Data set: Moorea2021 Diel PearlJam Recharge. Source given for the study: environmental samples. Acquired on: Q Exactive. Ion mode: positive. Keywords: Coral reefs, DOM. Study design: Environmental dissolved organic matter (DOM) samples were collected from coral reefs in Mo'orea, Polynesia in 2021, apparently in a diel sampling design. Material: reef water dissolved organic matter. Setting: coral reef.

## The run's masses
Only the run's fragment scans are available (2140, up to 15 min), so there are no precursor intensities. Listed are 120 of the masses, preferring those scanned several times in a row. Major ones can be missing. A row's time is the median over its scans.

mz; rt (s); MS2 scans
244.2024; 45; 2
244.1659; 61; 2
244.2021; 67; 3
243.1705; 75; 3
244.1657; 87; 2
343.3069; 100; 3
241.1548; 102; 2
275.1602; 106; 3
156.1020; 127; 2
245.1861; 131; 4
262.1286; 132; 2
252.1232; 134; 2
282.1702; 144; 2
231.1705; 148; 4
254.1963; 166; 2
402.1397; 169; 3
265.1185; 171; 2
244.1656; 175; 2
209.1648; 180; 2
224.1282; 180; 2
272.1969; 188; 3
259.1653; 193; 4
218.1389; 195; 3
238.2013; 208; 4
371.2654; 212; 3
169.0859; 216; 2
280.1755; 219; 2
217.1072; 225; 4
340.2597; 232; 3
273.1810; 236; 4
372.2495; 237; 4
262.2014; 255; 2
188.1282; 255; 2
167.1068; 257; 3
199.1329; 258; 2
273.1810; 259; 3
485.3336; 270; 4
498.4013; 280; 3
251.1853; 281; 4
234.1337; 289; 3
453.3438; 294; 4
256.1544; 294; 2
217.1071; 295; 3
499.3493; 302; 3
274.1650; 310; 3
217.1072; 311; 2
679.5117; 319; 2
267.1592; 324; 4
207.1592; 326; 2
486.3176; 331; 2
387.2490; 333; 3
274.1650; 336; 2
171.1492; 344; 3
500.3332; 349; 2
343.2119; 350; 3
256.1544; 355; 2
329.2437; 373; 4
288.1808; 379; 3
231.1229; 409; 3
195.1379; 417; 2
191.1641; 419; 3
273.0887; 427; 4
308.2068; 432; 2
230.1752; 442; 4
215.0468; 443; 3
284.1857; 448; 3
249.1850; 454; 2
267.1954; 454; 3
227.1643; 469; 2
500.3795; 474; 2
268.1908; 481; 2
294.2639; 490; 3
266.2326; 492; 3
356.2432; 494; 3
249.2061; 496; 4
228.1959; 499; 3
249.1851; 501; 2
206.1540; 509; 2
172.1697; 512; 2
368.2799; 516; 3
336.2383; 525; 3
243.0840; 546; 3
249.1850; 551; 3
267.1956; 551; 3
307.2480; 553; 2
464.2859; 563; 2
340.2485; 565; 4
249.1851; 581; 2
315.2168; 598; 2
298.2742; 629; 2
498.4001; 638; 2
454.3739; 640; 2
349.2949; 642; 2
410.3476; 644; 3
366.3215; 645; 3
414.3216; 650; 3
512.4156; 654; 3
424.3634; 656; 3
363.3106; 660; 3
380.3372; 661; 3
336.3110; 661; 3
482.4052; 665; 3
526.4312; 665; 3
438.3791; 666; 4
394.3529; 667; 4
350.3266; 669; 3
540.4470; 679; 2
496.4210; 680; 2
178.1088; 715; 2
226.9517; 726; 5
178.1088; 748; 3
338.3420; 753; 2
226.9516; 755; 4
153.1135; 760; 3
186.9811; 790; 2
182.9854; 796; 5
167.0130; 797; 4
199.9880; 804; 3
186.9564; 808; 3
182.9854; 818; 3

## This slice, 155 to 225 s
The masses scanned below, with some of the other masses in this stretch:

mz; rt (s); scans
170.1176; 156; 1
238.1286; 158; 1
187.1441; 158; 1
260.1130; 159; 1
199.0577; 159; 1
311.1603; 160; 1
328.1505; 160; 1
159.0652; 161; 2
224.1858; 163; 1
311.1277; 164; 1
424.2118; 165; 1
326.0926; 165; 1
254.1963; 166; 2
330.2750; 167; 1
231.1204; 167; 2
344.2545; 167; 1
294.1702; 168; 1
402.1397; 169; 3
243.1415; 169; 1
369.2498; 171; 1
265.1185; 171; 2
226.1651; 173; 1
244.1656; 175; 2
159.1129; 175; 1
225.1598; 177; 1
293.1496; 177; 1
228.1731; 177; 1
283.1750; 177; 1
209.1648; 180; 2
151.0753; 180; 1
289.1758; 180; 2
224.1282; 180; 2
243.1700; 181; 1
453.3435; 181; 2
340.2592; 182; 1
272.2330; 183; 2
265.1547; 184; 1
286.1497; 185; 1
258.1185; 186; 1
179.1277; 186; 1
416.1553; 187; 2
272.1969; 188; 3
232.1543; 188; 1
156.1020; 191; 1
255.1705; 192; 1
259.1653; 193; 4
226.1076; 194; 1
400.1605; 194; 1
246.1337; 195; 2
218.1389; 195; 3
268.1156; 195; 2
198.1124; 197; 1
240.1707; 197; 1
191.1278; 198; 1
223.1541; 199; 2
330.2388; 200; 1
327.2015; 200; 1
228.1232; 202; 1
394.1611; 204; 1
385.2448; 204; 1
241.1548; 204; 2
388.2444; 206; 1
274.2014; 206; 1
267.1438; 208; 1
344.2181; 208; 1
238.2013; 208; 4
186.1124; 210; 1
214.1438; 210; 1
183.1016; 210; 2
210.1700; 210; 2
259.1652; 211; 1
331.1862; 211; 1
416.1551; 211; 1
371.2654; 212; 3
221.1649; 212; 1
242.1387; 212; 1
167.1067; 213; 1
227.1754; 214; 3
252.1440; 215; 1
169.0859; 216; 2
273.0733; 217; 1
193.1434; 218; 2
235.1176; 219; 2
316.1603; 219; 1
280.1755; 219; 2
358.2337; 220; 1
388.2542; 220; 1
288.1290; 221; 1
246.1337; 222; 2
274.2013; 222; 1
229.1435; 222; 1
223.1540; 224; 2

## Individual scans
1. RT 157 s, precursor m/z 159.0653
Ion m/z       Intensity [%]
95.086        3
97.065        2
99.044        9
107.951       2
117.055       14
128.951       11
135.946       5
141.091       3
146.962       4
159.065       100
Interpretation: Ion C7H11O4+, likely [M+H]+ of C7H10O4; structure open.

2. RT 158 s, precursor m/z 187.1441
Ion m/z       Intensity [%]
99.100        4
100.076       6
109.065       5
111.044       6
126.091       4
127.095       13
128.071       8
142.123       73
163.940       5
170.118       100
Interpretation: Tentatively N'-propylhexanediamide, CCCNC(=O)CCCCC(N)=O (C9H18N2O2, [M+H]+). Confidence 0.55.
Peak formulas, by exact mass: 170.118 C9H16NO2+ (loss of NH3); 142.123 C8H16NO+ (loss of CH3NO); 128.071 C6H10NO2+ (loss of C3H9N); 126.091 C7H12NO+ (loss of C2H7NO); 109.065 C7H9O+; 100.076 C5H10NO+ (loss of C4H9NO)
Possible structures for C9H18N2O2 [M+H]+ (probability): N'-propylhexanediamide, CCCNC(=O)CCCCC(N)=O (0.55); other (0.45)

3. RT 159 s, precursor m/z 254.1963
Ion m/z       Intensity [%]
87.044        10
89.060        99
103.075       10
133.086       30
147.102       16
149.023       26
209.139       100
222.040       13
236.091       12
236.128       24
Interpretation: Ion C11H28NO5+, likely [M+NH4]+ of C11H24O5; structure open. Confidence 0.90.
Peak formulas, by exact mass: 209.139 C9H21O5+ (loss of C2H7N); 133.086 C6H13O3+; 103.075 C5H11O2+; 89.060 C4H9O2+; 87.044 C4H7O2+

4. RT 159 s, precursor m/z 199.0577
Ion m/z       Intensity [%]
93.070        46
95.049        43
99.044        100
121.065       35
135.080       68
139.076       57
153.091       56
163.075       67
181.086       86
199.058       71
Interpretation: Composition C7H12NaO5+; not identified further. This ion alone may not settle the call.

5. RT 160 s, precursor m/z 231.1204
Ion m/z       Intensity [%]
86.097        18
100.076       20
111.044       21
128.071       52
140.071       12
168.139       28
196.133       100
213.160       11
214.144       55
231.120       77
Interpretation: Fragments with one fitting formula: 100.076 C5H10NO+, 86.097 C5H12N+. Possible markers: 86.097 (leucine or isoleucine immonium). Formula: undetermined. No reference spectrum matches.

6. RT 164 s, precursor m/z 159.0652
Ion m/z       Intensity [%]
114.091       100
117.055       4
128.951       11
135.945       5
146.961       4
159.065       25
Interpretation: Composition C7H11O4+; not identified further. A better scan would help confirm this. Much of the strong signal is not assigned to this ion.

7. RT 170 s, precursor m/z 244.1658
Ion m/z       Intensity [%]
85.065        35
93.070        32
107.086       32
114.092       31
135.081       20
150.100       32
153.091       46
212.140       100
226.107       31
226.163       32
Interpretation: Tentative composition C11H22N3O3+. This ion alone may not settle the call. Confidence 0.54.
Peak formulas, by exact mass: 212.140 C10H18N3O2+ (loss of CH4O); 153.091 C9H13O2+ (loss of C2H9N3O); 135.081 C9H11O+; 114.092 C6H12NO+; 107.086 C8H11+; 93.070 C7H9+; 85.065 C5H9O+

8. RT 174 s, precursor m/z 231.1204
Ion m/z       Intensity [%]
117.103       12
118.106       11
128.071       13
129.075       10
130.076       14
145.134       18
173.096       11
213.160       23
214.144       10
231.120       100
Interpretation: Formula: undetermined. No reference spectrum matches.

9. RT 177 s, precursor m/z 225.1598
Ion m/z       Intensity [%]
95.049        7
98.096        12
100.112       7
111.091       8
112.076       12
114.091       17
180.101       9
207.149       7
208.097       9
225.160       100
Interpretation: Ion C12H21N2O2+, likely [M+H]+ of C12H20N2O2; structure open. Confidence 0.81.
Peak formulas, by exact mass: 225.160 C12H21N2O2+ precursor; 207.149 C12H19N2O+ (loss of H2O); 180.101 C10H14NO2+ (loss of C2H7N); 114.091 C6H12NO+; 112.076 C6H10NO+; 111.091 C6H11N2+; 100.112 C6H14N+; 98.096 C6H12N+; 95.049 C6H7O+

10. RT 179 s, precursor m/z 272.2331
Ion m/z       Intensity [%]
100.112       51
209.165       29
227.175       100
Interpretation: Tentative composition C14H30N3O2+. A better scan would help confirm this. Confidence 0.72.
Peak formulas, by exact mass: 227.175 C12H23N2O2+ (loss of C2H7N); 209.165 C12H21N2O+; 100.112 C6H14N+

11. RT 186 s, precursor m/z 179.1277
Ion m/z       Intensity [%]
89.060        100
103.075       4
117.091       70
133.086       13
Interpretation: Tentatively 2-[2-(2-Ethoxyethoxy)ethoxy]ethanol, CCOCCOCCOCCO (C8H18O4, [M+H]+). Confidence 0.60.
Peak formulas, by exact mass: 133.086 C6H13O3+ (loss of C2H6O); 117.091 C6H13O2+ (loss of C2H6O2); 103.075 C5H11O2+ (loss of C3H8O2); 89.060 C4H9O2+ (loss of C4H10O2)
Possible structures for C8H18O4 [M+H]+ (probability): 2-[2-(2-Ethoxyethoxy)ethoxy]ethanol, CCOCCOCCOCCO (0.60); 2-(2-(2-ethoxyethoxy)ethoxy)ethanol, COCCOCCOCCOC (0.10); other (0.30)

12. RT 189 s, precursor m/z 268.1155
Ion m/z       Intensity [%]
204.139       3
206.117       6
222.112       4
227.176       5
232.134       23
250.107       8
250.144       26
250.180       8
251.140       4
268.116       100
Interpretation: Composition C11H19NNaO5+; not identified further. This ion alone may not settle the call.

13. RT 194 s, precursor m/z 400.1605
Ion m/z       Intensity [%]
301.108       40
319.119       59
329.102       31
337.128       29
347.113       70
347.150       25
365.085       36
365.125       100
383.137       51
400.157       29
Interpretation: Ion C18H26NO9+, likely [M+NH4]+ of C18H22O9; structure open. Confidence 0.98.
Peak formulas, by exact mass: 400.157 C18H26NO9+ precursor; 347.113 C18H19O7+ (loss of 2 H2O + NH3); 337.128 C17H21O7+ (loss of CH5NO2); 329.102 C18H17O6+; 319.119 C17H19O6+; 301.108 C17H17O5+

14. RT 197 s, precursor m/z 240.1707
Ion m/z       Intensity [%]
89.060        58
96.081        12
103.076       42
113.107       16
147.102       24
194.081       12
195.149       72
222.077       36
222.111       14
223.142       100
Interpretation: Composition C12H22N3O2+; not identified further. Confidence 1.00.
Peak formulas, by exact mass: 195.149 C11H19N2O+ (loss of CH3NO); 113.107 C6H13N2+; 103.076 C5H11O2+; 96.081 C6H10N+
Possible structures for C12H21N3O2 [M+H]+ (probability): N#CCCCCCNC(=O)CCCCC(N)=O (in silico) (0.15); other (0.85)

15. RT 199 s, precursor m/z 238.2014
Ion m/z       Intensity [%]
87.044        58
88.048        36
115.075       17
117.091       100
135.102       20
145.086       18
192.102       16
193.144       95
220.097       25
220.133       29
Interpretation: Ion C11H28NO4+, likely [M+NH4]+ of C11H24O4; structure open. A better scan would help confirm this. Confidence 0.81.
Peak formulas, by exact mass: 193.144 C9H21O4+ (loss of C2H7N); 135.102 C6H15O3+; 117.091 C6H13O2+; 115.075 C6H11O2+; 87.044 C4H7O2+

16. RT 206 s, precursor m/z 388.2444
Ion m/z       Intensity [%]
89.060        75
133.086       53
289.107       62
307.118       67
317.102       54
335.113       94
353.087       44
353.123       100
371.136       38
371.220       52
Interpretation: Tentative composition C18H34N3O6+. This ion alone may not settle the call. Much of the strong signal is not assigned to this ion.

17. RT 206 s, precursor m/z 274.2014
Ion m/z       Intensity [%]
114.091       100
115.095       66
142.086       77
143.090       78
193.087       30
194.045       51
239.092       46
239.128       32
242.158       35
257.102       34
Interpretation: Tentative composition C14H28NO4+. A better scan would help confirm this.

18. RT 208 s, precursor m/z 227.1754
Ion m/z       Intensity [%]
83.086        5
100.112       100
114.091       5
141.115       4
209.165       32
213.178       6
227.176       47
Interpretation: Composition C12H23N2O2+; not identified further. Confidence 0.99.
Peak formulas, by exact mass: 227.176 C12H23N2O2+ precursor; 209.165 C12H21N2O+ (loss of H2O); 114.091 C6H12NO+; 100.112 C6H14N+; 83.086 C6H11+

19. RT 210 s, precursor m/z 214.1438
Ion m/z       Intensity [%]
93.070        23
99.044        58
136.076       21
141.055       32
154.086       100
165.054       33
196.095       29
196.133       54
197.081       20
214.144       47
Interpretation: Composition C11H20NO3+; not identified further. Confidence 0.99.
Peak formulas, by exact mass: 214.144 C11H20NO3+ precursor; 196.133 C11H18NO2+ (loss of H2O); 154.086 C8H12NO2+ (loss of C3H8O); 141.055 C7H9O3+ (loss of C4H11N); 136.076 C8H10NO+; 99.044 C5H7O2+; 93.070 C7H9+

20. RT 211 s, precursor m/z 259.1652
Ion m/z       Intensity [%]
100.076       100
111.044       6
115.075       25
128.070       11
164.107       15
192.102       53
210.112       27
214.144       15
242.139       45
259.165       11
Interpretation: Ion C12H23N2O4+, likely [M+H]+ of C12H22N2O4; structure open. Confidence 0.81.
Peak formulas, by exact mass: 259.165 C12H23N2O4+ precursor; 242.139 C12H20NO4+ (loss of NH3); 214.144 C11H20NO3+ (loss of CH3NO); 210.112 C11H16NO3+; 192.102 C11H14NO2+; 164.107 C10H14NO+; 128.070 C6H10NO2+; 115.075 C6H11O2+; 111.044 C6H7O2+; 100.076 C5H10NO+

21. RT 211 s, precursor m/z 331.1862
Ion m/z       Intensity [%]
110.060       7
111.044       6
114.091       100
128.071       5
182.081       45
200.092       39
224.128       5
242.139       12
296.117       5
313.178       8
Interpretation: [M+H]+ of C15H26N2O6; a weak lead is O=C(O)CCCNC(=O)CCCCCC(=O)NCCCC(=O)O or something close to it. Confidence 0.50.
Peak formulas, by exact mass: 242.139 C12H20NO4+ (loss of C3H7NO2); 224.128 C12H18NO3+; 200.092 C9H14NO4+; 182.081 C9H12NO3+; 128.071 C6H10NO2+; 114.091 C6H12NO+; 111.044 C6H7O2+; 110.060 C6H8NO+

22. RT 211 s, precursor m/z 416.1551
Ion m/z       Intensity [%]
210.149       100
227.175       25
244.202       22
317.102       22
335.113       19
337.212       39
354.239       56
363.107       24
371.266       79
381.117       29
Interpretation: Tentative composition C18H26NO10+.

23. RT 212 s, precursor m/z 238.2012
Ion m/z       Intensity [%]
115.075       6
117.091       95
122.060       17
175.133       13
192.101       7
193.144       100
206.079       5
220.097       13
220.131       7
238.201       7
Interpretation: Ion C11H28NO4+, likely [M+NH4]+ of C11H24O4; structure open. Confidence 0.87.
Peak formulas, by exact mass: 238.201 C11H28NO4+ precursor; 193.144 C9H21O4+ (loss of C2H7N); 175.133 C9H19O3+; 117.091 C6H13O2+; 115.075 C6H11O2+

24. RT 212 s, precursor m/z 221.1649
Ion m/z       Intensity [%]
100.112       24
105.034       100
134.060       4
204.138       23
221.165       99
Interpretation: Tentatively N-(6-aminohexyl)benzamide, NCCCCCCNC(=O)c1ccccc1 (C13H20N2O, [M+H]+). Confidence 0.55. Likely class: Benzene and substituted derivatives.
Peak formulas, by exact mass: 221.165 C13H21N2O+ precursor; 204.138 C13H18NO+ (loss of NH3); 134.060 C8H8NO+ (loss of C5H13N); 105.034 C7H5O+; 100.112 C6H14N+
Possible structures for C13H20N2O [M+H]+ (probability): N-(6-aminohexyl)benzamide, NCCCCCCNC(=O)c1ccccc1 (0.55); other (0.45)

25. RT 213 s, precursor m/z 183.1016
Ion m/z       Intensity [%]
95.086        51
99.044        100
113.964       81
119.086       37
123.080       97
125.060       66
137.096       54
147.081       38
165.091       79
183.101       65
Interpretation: Ion C10H15O3+, likely [M+H]+ of C10H14O3; structure open. Confidence 0.84.
Peak formulas, by exact mass: 183.101 C10H15O3+ precursor; 165.091 C10H13O2+ (loss of H2O); 147.081 C10H11O+ (loss of 2 H2O); 137.096 C9H13O+ (loss of CH2O2); 125.060 C7H9O2+ (loss of C3H6O); 123.080 C8H11O+ (loss of C2H4O2); 119.086 C9H11+ (loss of CH2O2 + H2O); 99.044 C5H7O2+ (loss of C5H8O); 95.086 C7H11+ (loss of C3H4O3)

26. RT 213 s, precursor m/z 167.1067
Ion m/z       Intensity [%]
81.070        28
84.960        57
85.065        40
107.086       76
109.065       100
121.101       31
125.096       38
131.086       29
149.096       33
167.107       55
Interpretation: Ion C10H15O2+, likely [M+H]+ of C10H14O2; structure open. Confidence 0.83.
Peak formulas, by exact mass: 167.107 C10H15O2+ precursor; 149.096 C10H13O+ (loss of H2O); 131.086 C10H11+ (loss of 2 H2O); 125.096 C8H13O+ (loss of C2H2O); 121.101 C9H13+ (loss of CH2O2); 109.065 C7H9O+ (loss of C3H6O); 107.086 C8H11+ (loss of C2H4O2); 85.065 C5H9O+ (loss of C5H6O); 81.070 C6H9+ (loss of C4H6O2)

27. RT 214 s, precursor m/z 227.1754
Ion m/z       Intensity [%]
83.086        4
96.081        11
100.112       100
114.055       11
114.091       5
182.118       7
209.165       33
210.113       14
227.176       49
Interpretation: Composition C12H23N2O2+; not identified further. Confidence 1.00.
Peak formulas, by exact mass: 227.176 C12H23N2O2+ precursor; 209.165 C12H21N2O+ (loss of H2O); 182.118 C10H16NO2+ (loss of C2H7N); 114.091 C6H12NO+; 114.055 C5H8NO2+; 100.112 C6H14N+; 96.081 C6H10N+

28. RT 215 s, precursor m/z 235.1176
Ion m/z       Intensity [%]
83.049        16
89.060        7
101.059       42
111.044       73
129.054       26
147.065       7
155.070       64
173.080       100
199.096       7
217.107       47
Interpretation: Tentatively 6-[2-(2-hydroxyethoxy)ethoxy]-6-oxohexanoic acid, O=C(O)CCCCC(=O)OCCOCCO (C10H18O6, [M+H]+). Confidence 0.53.
Peak formulas, by exact mass: 217.107 C10H17O5+ (loss of H2O); 199.096 C10H15O4+ (loss of 2 H2O); 173.080 C8H13O4+ (loss of C2H6O2); 155.070 C8H11O3+; 147.065 C6H11O4+ (loss of C4H8O2); 129.054 C6H9O3+; 111.044 C6H7O2+; 101.059 C5H9O2+; 89.060 C4H9O2+; 83.049 C5H7O+
Possible structures for C10H18O6 [M+H]+ (probability): 6-[2-(2-hydroxyethoxy)ethoxy]-6-oxohexanoic acid, O=C(O)CCCCC(=O)OCCOCCO (0.53); bis(2-hydroxyethyl) hexanedioate, O=C(CCCCC(=O)OCCO)OCCO (0.18); other (0.29)

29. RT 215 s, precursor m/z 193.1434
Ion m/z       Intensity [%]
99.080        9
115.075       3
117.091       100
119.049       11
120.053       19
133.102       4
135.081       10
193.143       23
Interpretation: Ion C9H21O4+, likely [M+H]+ of C9H20O4; structure open. Confidence 0.96.
Peak formulas, by exact mass: 193.143 C9H21O4+ precursor; 117.091 C6H13O2+ (loss of C3H8O2); 99.080 C6H11O+
Possible structures for C9H20O4 [M+H]+ (probability): 3-[3-(3-hydroxypropoxy)propoxy]propan-1-ol, OCCCOCCCOCCCO (0.06); 1-[2-(2-hydroxypropoxy)propoxy]propan-2-ol, CC(O)COCC(C)OCC(C)O (0.06); 2-[2-(2-hydroxypropoxy)propoxy]propan-1-ol, CC(O)COC(C)COC(C)CO (0.04); 2-[1-(2-hydroxypropoxy)propan-2-yloxy]propan-1-ol, CC(O)COCC(C)OC(C)CO (0.04); other (0.80)

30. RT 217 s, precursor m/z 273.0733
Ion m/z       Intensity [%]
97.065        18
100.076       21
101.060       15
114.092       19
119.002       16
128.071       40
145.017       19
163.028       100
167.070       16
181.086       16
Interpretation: Elutes with scan 28, and together they fit one molecule, C10H18O6, as [M+H]+ there and [M+K]+ here. Without that clue: Fragments with one fitting formula: 128.071 C6H10NO2+, 114.092 C6H12NO+, 101.060 C5H9O2+, 100.076 C5H10NO+, 97.065 C6H9O+. Formula: undetermined. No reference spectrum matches.

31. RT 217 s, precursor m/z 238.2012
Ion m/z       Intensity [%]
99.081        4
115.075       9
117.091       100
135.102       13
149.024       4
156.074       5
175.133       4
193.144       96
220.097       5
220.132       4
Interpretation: Tentative composition C11H28NO4+. Confidence 0.67. Likely class: Organooxygen compounds.
Peak formulas, by exact mass: 193.144 C9H21O4+ (loss of C2H7N); 135.102 C6H15O3+; 117.091 C6H13O2+; 115.075 C6H11O2+; 99.081 C6H11O+
Possible structures for C11H24O4 [M+NH4]+ (probability): 1-[1-(1-ethoxypropan-2-yloxy)propan-2-yloxy]propan-2-ol, CCOCC(C)OCC(C)OCC(C)O (0.12); 3-[3-(3-ethoxypropoxy)propoxy]propan-1-ol, CCOCCCOCCCOCCCO (0.05); other (0.83)

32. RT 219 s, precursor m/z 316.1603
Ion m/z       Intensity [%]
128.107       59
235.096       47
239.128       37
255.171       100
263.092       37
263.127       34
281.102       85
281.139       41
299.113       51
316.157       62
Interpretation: Tentative composition C11H26NO9+. This ion alone may not settle the call. Much of the strong signal is not assigned to this ion.

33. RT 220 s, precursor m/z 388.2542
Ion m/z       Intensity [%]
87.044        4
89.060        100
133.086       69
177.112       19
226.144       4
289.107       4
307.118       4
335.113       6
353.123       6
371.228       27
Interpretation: [M+NH4]+ of C16H34O9, probably Octaethylene glycol, OCCOCCOCCOCCOCCOCCOCCOCCO. Confidence 0.88.
Peak formulas, by exact mass: 371.228 C16H35O9+ (loss of NH3); 177.112 C8H17O4+ (*CCOCCOCCOCCO); 133.086 C6H13O3+ (*CCOCCOCCO); 89.060 C4H9O2+ (*CCOCCO); 87.044 C4H7O2+
Possible structures for C16H34O9 [M+NH4]+ (probability): Octaethylene glycol, OCCOCCOCCOCCOCCOCCOCCOCCO (0.88); other (0.12)

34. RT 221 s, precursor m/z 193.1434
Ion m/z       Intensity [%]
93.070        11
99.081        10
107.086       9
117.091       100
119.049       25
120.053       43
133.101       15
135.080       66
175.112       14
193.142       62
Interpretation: Fragments with one fitting formula: 117.091 C6H13O2+. Formula: undetermined. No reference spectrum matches.

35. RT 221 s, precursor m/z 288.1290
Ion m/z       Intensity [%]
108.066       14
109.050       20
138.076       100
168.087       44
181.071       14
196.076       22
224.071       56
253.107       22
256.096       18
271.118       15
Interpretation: Precursor loses C6H12O6 to 108.066. Fragments with one fitting formula: 109.050 C3H9O4+, 108.066 C3H10NO3+. Formula: undetermined. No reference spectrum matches.

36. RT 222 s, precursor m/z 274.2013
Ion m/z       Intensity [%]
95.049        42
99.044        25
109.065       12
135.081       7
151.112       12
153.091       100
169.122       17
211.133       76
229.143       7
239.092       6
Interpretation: Composition C14H28NO4+; not identified further. A better scan would help confirm this. Confidence 0.95.
Peak formulas, by exact mass: 229.143 C12H21O4+ (loss of C2H7N); 211.133 C12H19O3+; 169.122 C10H17O2+; 135.081 C9H11O+; 109.065 C7H9O+; 99.044 C5H7O2+; 95.049 C6H7O+

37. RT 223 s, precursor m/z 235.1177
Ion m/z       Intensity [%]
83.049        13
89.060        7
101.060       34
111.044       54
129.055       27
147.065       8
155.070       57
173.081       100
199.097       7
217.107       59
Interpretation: Tentatively 6-[2-(2-hydroxyethoxy)ethoxy]-6-oxohexanoic acid, O=C(O)CCCCC(=O)OCCOCCO (C10H18O6, [M+H]+). Confidence 0.53. Likely class: Hydroxy acids and derivatives.
Peak formulas, by exact mass: 217.107 C10H17O5+ (loss of H2O); 199.097 C10H15O4+ (loss of 2 H2O); 173.081 C8H13O4+ (loss of C2H6O2); 155.070 C8H11O3+; 147.065 C6H11O4+ (loss of C4H8O2); 129.055 C6H9O3+; 111.044 C6H7O2+; 101.060 C5H9O2+; 89.060 C4H9O2+; 83.049 C5H7O+
Possible structures for C10H18O6 [M+H]+ (probability): 6-[2-(2-hydroxyethoxy)ethoxy]-6-oxohexanoic acid, O=C(O)CCCCC(=O)OCCOCCO (0.53); bis(2-hydroxyethyl) hexanedioate, O=C(CCCCC(=O)OCCO)OCCO (0.18); other (0.29)

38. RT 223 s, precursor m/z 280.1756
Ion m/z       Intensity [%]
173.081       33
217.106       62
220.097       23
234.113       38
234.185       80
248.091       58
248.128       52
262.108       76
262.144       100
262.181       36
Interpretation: Tentative composition C12H26NO6+.

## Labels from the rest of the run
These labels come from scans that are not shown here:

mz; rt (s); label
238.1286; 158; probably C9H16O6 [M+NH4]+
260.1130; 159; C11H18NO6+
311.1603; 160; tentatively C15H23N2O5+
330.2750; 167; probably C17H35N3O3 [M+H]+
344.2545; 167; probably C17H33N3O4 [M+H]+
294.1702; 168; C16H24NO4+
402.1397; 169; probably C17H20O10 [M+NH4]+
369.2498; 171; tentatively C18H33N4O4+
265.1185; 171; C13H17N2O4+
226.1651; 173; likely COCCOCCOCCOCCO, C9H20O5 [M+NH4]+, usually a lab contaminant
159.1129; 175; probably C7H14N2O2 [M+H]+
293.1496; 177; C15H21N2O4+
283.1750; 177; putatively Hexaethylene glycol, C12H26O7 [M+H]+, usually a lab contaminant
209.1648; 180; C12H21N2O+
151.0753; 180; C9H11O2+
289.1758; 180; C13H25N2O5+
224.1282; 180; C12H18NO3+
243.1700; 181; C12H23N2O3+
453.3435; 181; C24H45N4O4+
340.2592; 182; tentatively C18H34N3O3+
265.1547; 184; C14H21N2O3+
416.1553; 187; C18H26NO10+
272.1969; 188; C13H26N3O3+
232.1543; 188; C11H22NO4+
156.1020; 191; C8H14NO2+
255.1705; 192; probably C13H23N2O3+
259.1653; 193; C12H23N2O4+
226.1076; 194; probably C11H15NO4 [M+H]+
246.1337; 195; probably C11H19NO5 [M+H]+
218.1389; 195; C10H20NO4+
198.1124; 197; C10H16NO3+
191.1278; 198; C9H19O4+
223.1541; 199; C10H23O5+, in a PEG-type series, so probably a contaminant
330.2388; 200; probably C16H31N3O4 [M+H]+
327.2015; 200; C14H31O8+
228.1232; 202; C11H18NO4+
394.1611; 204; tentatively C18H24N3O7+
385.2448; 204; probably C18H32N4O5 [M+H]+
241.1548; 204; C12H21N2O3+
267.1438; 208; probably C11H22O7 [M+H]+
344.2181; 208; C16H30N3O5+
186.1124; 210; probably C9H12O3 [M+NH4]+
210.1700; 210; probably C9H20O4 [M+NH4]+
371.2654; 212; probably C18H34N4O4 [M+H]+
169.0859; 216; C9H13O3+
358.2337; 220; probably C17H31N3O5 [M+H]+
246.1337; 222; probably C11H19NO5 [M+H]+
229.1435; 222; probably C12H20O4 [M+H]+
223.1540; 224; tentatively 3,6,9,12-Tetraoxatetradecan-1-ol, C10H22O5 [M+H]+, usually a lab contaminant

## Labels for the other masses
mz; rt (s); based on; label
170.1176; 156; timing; probably [M+H-NH3]+ of the molecule that gives 187.1441 (tentatively N'-propylhexanediamide), usually a lab contaminant
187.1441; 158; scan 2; tentatively N'-propylhexanediamide, C9H18N2O2 [M+H]+, usually a lab contaminant
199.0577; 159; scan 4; probably C7H12NaO5+
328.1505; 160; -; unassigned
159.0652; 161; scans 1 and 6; probably C7H10O4 [M+H]+
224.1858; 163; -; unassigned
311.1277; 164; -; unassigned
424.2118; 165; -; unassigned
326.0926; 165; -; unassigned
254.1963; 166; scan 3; probably C11H24O5 [M+NH4]+
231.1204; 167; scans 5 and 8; unassigned
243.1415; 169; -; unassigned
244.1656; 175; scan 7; tentatively C11H22N3O3+
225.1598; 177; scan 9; probably C12H20N2O2 [M+H]+
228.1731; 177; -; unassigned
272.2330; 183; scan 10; tentatively C14H30N3O2+
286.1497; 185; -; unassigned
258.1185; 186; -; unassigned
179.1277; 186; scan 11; tentatively 2-[2-(2-Ethoxyethoxy)ethoxy]ethanol, C8H18O4 [M+H]+, usually a lab contaminant
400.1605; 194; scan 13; probably C18H22O9 [M+NH4]+
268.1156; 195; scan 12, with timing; probably [M+Na]+ of the molecule that gives 246.1337 (C11H19NO5)
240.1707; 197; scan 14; C12H22N3O2+
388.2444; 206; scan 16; tentatively C18H34N3O6+ (the spectrum may be mixed)
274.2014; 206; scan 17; tentatively C14H28NO4+
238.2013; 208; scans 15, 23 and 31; probably C11H24O4 [M+NH4]+
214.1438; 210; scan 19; C11H20NO3+
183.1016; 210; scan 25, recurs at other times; probably C10H14O3 [M+H]+ (perhaps background, or a peak's tail)
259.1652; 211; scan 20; probably C12H22N2O4 [M+H]+
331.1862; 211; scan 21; tentatively O=C(O)CCCNC(=O)CCCCCC(=O)NCCCC(=O)O or an isomer, C15H26N2O6 [M+H]+
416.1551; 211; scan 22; tentatively C18H26NO10+
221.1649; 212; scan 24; tentatively N-(6-aminohexyl)benzamide, C13H20N2O [M+H]+
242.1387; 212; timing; probably [M+H-NH3]+ of the molecule that gives 259.1652 (C12H22N2O4)
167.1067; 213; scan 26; probably C10H14O2 [M+H]+
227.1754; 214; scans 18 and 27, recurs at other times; C12H23N2O2+ (perhaps background, or a peak's tail)
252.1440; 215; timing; probably [M+NH4]+ of the molecule that gives 235.1176 (C10H18O6), usually a lab contaminant
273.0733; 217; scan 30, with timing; probably [M+K]+ of the molecule that gives 235.1176 (C10H18O6), usually a lab contaminant
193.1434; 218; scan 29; probably C9H20O4 [M+H]+
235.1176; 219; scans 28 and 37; tentatively 6-[2-(2-hydroxyethoxy)ethoxy]-6-oxohexanoic acid, C10H18O6 [M+H]+, usually a lab contaminant
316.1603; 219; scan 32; tentatively C11H26NO9+ (the spectrum may be mixed)
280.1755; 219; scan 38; tentatively C12H26NO6+
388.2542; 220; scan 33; likely Octaethylene glycol, C16H34O9 [M+NH4]+, usually a lab contaminant
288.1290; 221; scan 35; unassigned
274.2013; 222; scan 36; probably C14H28NO4+

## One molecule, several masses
- At 158 s, 2 masses probably come from one molecule, tentatively N'-propylhexanediamide (C9H18N2O2), usually a lab contaminant: 187.1441 [M+H]+ and 170.1176 [M+H-NH3]+.
- At 195 s, 2 masses probably come from one molecule, C11H19NO5: 246.1337 [M+H]+ and 268.1156 [M+Na]+.
- At 211 s, 2 masses probably come from one molecule, C12H22N2O4: 259.1652 [M+H]+ and 242.1387 [M+H-NH3]+.
- At 219 s, 3 masses probably come from one molecule, tentatively 6-[2-(2-hydroxyethoxy)ethoxy]-6-oxohexanoic acid (C10H18O6), usually a lab contaminant: 235.1176 [M+H]+, 252.1440 [M+NH4]+ and 273.0733 [M+K]+.